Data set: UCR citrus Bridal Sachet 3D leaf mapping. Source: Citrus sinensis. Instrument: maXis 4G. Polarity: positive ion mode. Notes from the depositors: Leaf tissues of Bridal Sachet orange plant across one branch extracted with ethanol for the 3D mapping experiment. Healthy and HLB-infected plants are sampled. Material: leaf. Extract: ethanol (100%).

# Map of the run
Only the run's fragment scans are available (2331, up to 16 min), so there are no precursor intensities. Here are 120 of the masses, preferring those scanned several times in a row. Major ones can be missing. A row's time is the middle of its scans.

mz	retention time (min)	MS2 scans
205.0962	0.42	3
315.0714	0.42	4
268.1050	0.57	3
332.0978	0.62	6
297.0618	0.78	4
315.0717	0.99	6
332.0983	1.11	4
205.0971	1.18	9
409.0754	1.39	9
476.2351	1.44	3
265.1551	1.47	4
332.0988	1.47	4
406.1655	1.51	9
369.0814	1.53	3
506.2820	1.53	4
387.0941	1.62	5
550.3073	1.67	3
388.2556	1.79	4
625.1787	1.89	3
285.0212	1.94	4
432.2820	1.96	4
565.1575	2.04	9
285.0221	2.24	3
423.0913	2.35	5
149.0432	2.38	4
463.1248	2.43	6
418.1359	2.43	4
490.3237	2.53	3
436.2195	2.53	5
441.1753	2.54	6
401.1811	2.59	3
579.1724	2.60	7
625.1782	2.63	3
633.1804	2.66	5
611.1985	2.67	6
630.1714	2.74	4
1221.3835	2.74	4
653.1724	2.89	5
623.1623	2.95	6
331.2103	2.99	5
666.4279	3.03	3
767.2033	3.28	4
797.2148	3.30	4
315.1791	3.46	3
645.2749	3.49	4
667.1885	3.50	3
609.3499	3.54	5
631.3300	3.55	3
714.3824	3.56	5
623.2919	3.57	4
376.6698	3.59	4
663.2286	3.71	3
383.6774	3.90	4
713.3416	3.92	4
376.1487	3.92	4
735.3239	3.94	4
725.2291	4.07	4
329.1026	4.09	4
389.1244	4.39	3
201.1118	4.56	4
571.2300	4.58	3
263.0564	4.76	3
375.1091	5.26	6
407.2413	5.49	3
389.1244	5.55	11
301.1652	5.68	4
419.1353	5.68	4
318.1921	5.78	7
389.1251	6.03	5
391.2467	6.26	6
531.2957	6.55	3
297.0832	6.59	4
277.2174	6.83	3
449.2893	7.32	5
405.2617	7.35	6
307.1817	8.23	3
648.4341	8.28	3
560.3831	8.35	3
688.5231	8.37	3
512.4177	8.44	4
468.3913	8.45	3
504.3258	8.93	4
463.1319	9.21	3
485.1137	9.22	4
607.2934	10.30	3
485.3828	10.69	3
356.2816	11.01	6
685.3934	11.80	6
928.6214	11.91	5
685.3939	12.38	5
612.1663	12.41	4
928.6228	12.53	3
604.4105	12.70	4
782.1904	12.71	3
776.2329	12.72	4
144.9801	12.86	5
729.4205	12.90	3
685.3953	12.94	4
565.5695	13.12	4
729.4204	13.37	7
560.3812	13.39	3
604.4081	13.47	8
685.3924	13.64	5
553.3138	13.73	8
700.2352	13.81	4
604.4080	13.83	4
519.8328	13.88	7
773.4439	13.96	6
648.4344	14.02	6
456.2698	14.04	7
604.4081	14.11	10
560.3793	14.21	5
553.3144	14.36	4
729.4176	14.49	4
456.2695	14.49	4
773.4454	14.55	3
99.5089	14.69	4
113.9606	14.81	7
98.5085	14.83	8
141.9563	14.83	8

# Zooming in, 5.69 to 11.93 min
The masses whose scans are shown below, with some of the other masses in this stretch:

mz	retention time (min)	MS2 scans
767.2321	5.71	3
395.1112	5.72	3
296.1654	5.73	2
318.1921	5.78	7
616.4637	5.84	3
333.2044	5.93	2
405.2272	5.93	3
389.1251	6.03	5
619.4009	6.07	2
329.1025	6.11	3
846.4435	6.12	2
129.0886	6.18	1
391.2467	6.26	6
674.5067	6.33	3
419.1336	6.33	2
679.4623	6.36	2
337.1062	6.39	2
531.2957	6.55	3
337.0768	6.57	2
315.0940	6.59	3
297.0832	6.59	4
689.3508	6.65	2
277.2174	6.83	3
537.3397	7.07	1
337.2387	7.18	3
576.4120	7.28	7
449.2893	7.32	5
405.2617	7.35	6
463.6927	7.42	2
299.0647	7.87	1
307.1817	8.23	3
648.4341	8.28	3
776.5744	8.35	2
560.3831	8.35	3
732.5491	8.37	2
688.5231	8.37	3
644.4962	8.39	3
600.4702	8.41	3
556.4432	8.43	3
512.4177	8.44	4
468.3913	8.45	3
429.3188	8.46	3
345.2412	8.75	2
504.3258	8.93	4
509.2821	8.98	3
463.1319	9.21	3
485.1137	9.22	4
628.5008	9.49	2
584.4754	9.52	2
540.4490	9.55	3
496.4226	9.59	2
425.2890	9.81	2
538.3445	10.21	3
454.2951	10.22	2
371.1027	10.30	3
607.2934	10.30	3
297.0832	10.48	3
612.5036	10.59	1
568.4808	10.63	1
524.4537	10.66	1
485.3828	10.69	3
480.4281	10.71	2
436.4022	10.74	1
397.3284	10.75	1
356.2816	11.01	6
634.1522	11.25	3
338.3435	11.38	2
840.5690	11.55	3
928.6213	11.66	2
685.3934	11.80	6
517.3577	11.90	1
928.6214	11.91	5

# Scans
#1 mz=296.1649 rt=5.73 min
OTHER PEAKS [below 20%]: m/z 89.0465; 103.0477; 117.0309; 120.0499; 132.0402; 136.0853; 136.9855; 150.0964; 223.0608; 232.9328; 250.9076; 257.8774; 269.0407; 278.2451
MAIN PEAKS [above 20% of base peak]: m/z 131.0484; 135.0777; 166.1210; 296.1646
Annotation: Ion formula probably C19H22NO2+. A better scan would help confirm this.

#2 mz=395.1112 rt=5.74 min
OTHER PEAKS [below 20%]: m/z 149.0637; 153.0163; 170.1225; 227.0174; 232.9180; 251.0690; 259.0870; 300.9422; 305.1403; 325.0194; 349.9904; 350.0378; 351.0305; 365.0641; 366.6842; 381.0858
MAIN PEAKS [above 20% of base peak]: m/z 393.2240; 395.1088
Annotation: Composition C20H20NaO7+; not identified further. A better scan would help confirm this.

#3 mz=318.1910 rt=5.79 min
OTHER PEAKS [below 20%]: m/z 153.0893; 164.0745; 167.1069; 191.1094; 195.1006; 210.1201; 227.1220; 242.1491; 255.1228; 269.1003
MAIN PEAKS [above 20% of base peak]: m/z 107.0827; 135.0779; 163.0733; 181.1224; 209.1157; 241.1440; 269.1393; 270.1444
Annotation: Likely formula C15H24O6 ([M+NH4]+, ion C15H28NO6+). Confidence 0.96.
Annotated peaks:
  m/z 153.0893 C9H13O2+
  m/z 163.0733 C10H11O2+
  m/z 167.1069 C10H15O2+
  m/z 181.1224 C11H17O2+
  m/z 209.1157 C12H17O3+
  m/z 241.1440 C13H21O4+
  m/z 255.1228 C13H19O5+
  m/z 269.1393 C14H21O5+

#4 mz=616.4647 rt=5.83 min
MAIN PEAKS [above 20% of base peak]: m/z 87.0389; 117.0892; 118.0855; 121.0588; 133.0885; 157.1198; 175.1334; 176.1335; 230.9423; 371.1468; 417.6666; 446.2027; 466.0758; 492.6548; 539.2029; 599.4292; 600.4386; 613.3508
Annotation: Ion formula probably C30H66NO11+. A better scan would help confirm this.

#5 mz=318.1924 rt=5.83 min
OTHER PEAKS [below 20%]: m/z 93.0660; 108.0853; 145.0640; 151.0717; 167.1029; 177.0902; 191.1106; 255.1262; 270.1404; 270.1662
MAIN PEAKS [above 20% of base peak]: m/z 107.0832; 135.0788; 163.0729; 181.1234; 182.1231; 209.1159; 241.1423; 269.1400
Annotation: Composition C15H28NO6+; not identified further. A better scan would help confirm this.

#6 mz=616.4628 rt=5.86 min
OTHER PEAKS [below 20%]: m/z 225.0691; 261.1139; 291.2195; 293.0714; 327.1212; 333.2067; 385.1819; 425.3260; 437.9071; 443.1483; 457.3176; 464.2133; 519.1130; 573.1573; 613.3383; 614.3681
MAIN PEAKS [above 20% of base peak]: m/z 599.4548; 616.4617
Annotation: Ion formula probably C30H66NO11+. A better scan would help confirm this.

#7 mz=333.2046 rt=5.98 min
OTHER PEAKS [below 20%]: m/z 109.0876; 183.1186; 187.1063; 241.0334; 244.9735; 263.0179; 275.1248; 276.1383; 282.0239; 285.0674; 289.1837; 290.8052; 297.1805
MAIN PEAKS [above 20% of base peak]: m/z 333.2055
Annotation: Ion formula probably C20H29O4+. A better scan would help confirm this.

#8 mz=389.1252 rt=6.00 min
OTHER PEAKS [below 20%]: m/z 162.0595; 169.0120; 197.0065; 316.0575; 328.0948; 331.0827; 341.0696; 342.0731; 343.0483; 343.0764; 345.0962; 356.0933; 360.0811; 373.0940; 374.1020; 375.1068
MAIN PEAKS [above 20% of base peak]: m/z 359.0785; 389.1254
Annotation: Composition C20H21O8+; not identified further. A better scan would help confirm this.

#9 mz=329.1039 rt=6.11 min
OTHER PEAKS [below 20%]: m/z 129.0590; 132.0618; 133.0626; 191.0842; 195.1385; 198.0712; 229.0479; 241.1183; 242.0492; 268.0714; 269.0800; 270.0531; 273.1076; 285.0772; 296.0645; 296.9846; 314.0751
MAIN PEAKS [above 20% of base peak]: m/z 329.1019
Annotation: Likely formula C18H16O6 ([M+H]+, ion C18H17O6+). Confidence 0.86.
Chance of each structure for C18H16O6 [M+H]+:
  0.05 COc1ccc(-c2cc(=O)c3c(OC)c(O)c(OC)cc3o2)cc1
  0.05 COc1ccc(-c2cc(=O)c3c(OC)c(O)c(CO)cc3o2)cc1
  0.04 COc1cc(-c2cc(=O)c3c(O)c(O)c(OC)cc3o2)ccc1C
  0.86 something else
Annotated peaks:
  m/z 191.0842 C15H11+
  m/z 229.0479 C13H9O4+
  m/z 269.0800 C16H13O4+
  m/z 285.0772 C16H13O5+
  m/z 329.1019 C18H17O6+ precursor

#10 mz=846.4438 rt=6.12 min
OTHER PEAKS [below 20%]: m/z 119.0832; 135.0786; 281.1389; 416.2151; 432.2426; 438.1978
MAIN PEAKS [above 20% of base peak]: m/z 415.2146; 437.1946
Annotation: Ion formula probably C48H64NO12+. Another ion of the same compound would help confirm this. Confidence 0.77.
Annotated peaks:
  m/z 135.0786 C9H11O+
  m/z 281.1389 C15H21O5+
  m/z 415.2146 C17H35O11+
  m/z 432.2426 C17H38NO11+
  m/z 437.1946 C26H29O6+

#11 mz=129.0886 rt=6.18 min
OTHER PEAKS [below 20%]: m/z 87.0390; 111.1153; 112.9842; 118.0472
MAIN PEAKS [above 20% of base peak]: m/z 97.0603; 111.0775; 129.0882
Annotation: Precursor loses H2O to 111.0775. No confident formula. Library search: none.

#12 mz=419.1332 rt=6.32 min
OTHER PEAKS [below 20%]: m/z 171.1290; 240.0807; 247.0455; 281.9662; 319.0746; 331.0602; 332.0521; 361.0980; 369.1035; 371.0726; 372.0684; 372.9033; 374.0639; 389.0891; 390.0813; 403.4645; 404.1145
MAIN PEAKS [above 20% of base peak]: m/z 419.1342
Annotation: Likely formula C21H22O9 ([M+H]+, ion C21H23O9+).

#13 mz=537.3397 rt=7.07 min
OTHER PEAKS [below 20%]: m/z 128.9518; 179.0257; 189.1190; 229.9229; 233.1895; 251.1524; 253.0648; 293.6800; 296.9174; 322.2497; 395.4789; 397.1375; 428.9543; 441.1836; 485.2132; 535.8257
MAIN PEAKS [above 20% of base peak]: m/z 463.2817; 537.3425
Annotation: Composition C28H50NaO8+; not identified further. Another ion of the same compound would help confirm this.

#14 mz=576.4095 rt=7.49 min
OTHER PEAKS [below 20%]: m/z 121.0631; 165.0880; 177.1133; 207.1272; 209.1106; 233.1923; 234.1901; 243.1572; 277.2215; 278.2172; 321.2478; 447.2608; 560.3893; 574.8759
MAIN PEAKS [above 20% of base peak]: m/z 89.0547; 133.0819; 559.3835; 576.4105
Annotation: Composition C30H58NO9+; not identified further. Confidence 1.00.
Annotated peaks:
  m/z 121.0631 C8H9O+
  m/z 243.1572 C13H23O4+
  m/z 447.2608 C22H39O9+
  m/z 559.3835 C30H55O9+
  m/z 576.4105 C30H58NO9+ precursor

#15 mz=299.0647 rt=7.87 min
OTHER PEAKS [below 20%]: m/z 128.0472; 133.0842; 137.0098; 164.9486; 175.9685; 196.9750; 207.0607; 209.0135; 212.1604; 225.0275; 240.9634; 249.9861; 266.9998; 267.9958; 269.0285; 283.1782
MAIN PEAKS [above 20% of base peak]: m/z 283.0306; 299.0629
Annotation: Precursor loses C6H10O5 to 137.0098. No confident formula. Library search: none.

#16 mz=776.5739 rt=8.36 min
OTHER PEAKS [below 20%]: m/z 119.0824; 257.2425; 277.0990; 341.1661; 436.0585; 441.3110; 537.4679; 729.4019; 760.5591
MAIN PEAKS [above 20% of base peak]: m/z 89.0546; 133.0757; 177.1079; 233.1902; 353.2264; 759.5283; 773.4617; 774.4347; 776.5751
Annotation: Ion formula probably C38H82NO14+. A better scan would help confirm this. Some main peaks are unassigned, so the spectrum may be mixed.

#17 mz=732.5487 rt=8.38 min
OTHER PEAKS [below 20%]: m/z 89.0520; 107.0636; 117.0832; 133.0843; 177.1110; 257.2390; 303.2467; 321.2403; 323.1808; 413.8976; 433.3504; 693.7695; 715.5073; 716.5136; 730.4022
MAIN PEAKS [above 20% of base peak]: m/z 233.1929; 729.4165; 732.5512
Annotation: Ion formula probably C36H78NO13+. A better scan would help confirm this.

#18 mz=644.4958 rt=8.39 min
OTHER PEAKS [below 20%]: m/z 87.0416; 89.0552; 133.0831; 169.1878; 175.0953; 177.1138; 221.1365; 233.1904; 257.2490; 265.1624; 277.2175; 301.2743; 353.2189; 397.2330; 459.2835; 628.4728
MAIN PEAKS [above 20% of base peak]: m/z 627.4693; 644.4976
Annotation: Likely formula C32H66O11 ([M+NH4]+, ion C32H70NO11+). Confidence 0.91. Class: Organooxygen compounds.
Chance of each structure for C32H66O11 [M+NH4]+:
  0.51 CCCCCCCCCCCCOCCOCCOCCOCCOCCOCCOCCOCCOCCOCCO
  0.49 something else
Annotated peaks:
  m/z 175.0953 C8H15O4+
  m/z 221.1365 C10H21O5+
  m/z 233.1904 C16H25O+
  m/z 257.2490 C16H33O2+
  m/z 265.1624 C12H25O6+
  m/z 277.2175 C18H29O2+
  m/z 301.2743 C18H37O3+
  m/z 627.4693 C32H67O11+
  m/z 644.4976 C32H70NO11+ precursor

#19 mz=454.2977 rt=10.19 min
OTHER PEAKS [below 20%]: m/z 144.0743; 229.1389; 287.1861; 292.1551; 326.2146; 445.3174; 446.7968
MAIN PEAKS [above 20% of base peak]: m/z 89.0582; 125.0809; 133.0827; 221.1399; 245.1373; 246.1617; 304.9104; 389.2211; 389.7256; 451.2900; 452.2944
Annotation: By mass alone: 89.0582 C4H9O2+. Possible markers: 89.0582 (polyethylene glycol unit). No confident formula. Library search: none.

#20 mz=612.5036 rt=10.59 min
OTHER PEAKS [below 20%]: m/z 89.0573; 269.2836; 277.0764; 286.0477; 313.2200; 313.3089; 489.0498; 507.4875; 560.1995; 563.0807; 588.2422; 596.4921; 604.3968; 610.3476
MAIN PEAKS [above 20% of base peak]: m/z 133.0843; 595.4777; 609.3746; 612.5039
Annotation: Composition C32H70NO9+; not identified further. A better scan would help confirm this.

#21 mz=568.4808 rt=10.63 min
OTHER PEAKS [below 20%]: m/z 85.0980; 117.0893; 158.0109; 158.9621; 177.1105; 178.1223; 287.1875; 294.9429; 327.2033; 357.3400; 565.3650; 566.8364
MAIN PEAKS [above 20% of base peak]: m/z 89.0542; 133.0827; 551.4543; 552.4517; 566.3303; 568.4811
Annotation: Composition C30H66NO8+; not identified further. A better scan would help confirm this.

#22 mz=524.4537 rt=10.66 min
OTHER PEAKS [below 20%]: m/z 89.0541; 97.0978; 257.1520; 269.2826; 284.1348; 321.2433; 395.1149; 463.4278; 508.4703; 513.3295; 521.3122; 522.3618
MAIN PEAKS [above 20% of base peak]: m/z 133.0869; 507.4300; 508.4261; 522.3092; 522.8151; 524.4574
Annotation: Composition C28H62NO7+; not identified further. A better scan would help confirm this.

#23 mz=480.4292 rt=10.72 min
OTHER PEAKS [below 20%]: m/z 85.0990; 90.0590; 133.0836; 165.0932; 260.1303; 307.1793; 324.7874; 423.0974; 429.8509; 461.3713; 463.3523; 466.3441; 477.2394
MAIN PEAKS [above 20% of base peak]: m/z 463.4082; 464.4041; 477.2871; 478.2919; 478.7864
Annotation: Composition C26H58NO6+; not identified further. A better scan would help confirm this. Some main peaks are unassigned, so the spectrum may be mixed.

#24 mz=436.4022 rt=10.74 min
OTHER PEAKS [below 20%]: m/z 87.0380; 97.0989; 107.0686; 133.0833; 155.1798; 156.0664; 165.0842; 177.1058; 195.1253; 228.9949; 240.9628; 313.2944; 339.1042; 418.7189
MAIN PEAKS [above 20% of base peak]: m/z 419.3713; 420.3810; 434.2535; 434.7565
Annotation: Composition C24H54NO5+; not identified further. A better scan would help confirm this.

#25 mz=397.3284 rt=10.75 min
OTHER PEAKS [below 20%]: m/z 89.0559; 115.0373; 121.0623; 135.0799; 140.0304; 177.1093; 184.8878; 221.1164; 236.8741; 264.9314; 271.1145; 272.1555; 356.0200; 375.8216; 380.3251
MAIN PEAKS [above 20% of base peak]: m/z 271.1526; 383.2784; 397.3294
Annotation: Composition C22H46NaO4+; not identified further. Another ion of the same compound would help confirm this.

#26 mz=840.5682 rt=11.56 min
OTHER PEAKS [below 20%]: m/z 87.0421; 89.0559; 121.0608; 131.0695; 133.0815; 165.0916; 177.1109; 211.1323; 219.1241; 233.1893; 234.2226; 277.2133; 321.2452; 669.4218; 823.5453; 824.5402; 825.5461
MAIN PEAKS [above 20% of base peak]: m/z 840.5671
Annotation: Composition C42H82NO15+; not identified further. Confidence 0.94.
Annotated peaks:
  m/z 131.0695 C6H11O3+
  m/z 165.0916 C10H13O2+
  m/z 177.1109 C8H17O4+
  m/z 211.1323 C12H19O3+
  m/z 233.1893 C16H25O+
  m/z 234.2226 C16H28N+
  m/z 277.2133 C18H29O2+
  m/z 823.5453 C42H79O15+
  m/z 824.5402 C41H78NO15+
  m/z 840.5671 C42H82NO15+ precursor

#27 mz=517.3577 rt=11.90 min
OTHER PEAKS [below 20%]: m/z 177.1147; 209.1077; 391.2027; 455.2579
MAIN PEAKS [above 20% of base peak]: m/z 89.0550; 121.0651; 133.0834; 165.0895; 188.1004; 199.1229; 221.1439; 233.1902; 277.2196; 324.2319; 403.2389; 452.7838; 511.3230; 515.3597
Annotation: Ion formula probably C28H51O8+. What was isolated is the M+2 isotope of that ion.

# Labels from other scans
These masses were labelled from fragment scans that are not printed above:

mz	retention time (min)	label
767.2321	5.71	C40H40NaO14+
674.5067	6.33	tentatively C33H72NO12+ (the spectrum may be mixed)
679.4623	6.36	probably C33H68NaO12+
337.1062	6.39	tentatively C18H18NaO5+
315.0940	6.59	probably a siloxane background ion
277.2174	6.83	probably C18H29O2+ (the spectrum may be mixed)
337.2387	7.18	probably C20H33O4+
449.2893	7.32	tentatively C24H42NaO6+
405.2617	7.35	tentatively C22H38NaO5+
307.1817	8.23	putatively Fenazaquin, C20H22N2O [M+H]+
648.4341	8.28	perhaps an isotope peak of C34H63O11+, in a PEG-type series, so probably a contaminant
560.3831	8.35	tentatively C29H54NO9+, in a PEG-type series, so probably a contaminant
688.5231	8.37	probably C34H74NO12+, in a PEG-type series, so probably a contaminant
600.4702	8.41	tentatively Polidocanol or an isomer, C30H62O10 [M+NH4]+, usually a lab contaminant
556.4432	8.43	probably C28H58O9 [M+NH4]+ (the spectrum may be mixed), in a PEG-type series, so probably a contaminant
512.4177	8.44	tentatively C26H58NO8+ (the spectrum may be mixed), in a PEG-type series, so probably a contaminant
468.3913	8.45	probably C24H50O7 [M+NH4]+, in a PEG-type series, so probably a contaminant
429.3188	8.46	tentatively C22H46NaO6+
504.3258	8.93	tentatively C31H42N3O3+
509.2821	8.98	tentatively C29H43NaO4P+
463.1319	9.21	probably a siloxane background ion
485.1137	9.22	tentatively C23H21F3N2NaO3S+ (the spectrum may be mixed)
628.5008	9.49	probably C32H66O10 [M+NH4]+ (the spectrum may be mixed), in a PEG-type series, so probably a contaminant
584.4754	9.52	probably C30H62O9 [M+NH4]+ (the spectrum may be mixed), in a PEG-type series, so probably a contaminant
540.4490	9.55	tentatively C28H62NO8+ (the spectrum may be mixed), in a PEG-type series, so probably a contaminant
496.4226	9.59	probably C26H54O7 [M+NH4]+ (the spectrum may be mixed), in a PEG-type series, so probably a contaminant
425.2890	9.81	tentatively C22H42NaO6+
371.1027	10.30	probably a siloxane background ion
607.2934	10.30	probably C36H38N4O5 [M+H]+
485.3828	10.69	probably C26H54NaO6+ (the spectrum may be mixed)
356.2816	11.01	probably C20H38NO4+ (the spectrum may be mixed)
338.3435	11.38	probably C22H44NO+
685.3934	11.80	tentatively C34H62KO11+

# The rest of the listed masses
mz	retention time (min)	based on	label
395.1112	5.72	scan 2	probably C20H20NaO7+
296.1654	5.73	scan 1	tentatively C19H22NO2+
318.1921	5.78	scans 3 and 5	probably C15H24O6 [M+NH4]+
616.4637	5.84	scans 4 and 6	tentatively C30H66NO11+
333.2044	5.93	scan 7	tentatively C20H29O4+
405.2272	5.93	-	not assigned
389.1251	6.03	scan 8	probably C20H21O8+
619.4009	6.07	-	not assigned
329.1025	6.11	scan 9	probably C18H16O6 [M+H]+
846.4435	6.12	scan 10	tentatively C48H64NO12+
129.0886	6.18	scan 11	not assigned
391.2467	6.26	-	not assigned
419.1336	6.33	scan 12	probably C21H22O9 [M+H]+
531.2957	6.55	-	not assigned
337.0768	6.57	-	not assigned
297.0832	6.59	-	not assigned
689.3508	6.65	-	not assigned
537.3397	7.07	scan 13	probably C28H50NaO8+
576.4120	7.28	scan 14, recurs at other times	C30H58NO9+ (perhaps background, or a peak's tail)
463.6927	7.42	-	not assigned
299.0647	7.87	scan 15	not assigned
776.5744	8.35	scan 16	tentatively C38H82NO14+ (the spectrum may be mixed), in a PEG-type series, so probably a contaminant
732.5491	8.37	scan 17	tentatively C36H78NO13+, in a PEG-type series, so probably a contaminant
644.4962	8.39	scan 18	probably C32H66O11 [M+NH4]+, in a PEG-type series, so probably a contaminant
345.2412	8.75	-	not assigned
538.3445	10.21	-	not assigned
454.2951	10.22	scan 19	not assigned
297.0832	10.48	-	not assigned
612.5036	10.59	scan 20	probably C32H70NO9+, in a PEG-type series, so probably a contaminant
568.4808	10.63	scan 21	probably C30H66NO8+, in a PEG-type series, so probably a contaminant
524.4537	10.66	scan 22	probably C28H62NO7+, in a PEG-type series, so probably a contaminant
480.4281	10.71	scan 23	probably C26H58NO6+ (the spectrum may be mixed), in a PEG-type series, so probably a contaminant
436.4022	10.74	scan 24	probably C24H54NO5+, in a PEG-type series, so probably a contaminant
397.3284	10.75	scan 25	probably C22H46NaO4+
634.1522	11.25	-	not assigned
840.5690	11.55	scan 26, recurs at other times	C42H82NO15+ (perhaps background, or a peak's tail)
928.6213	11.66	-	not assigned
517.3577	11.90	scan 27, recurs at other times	perhaps an isotope peak of C28H51O8+ (perhaps background, or a peak's tail)
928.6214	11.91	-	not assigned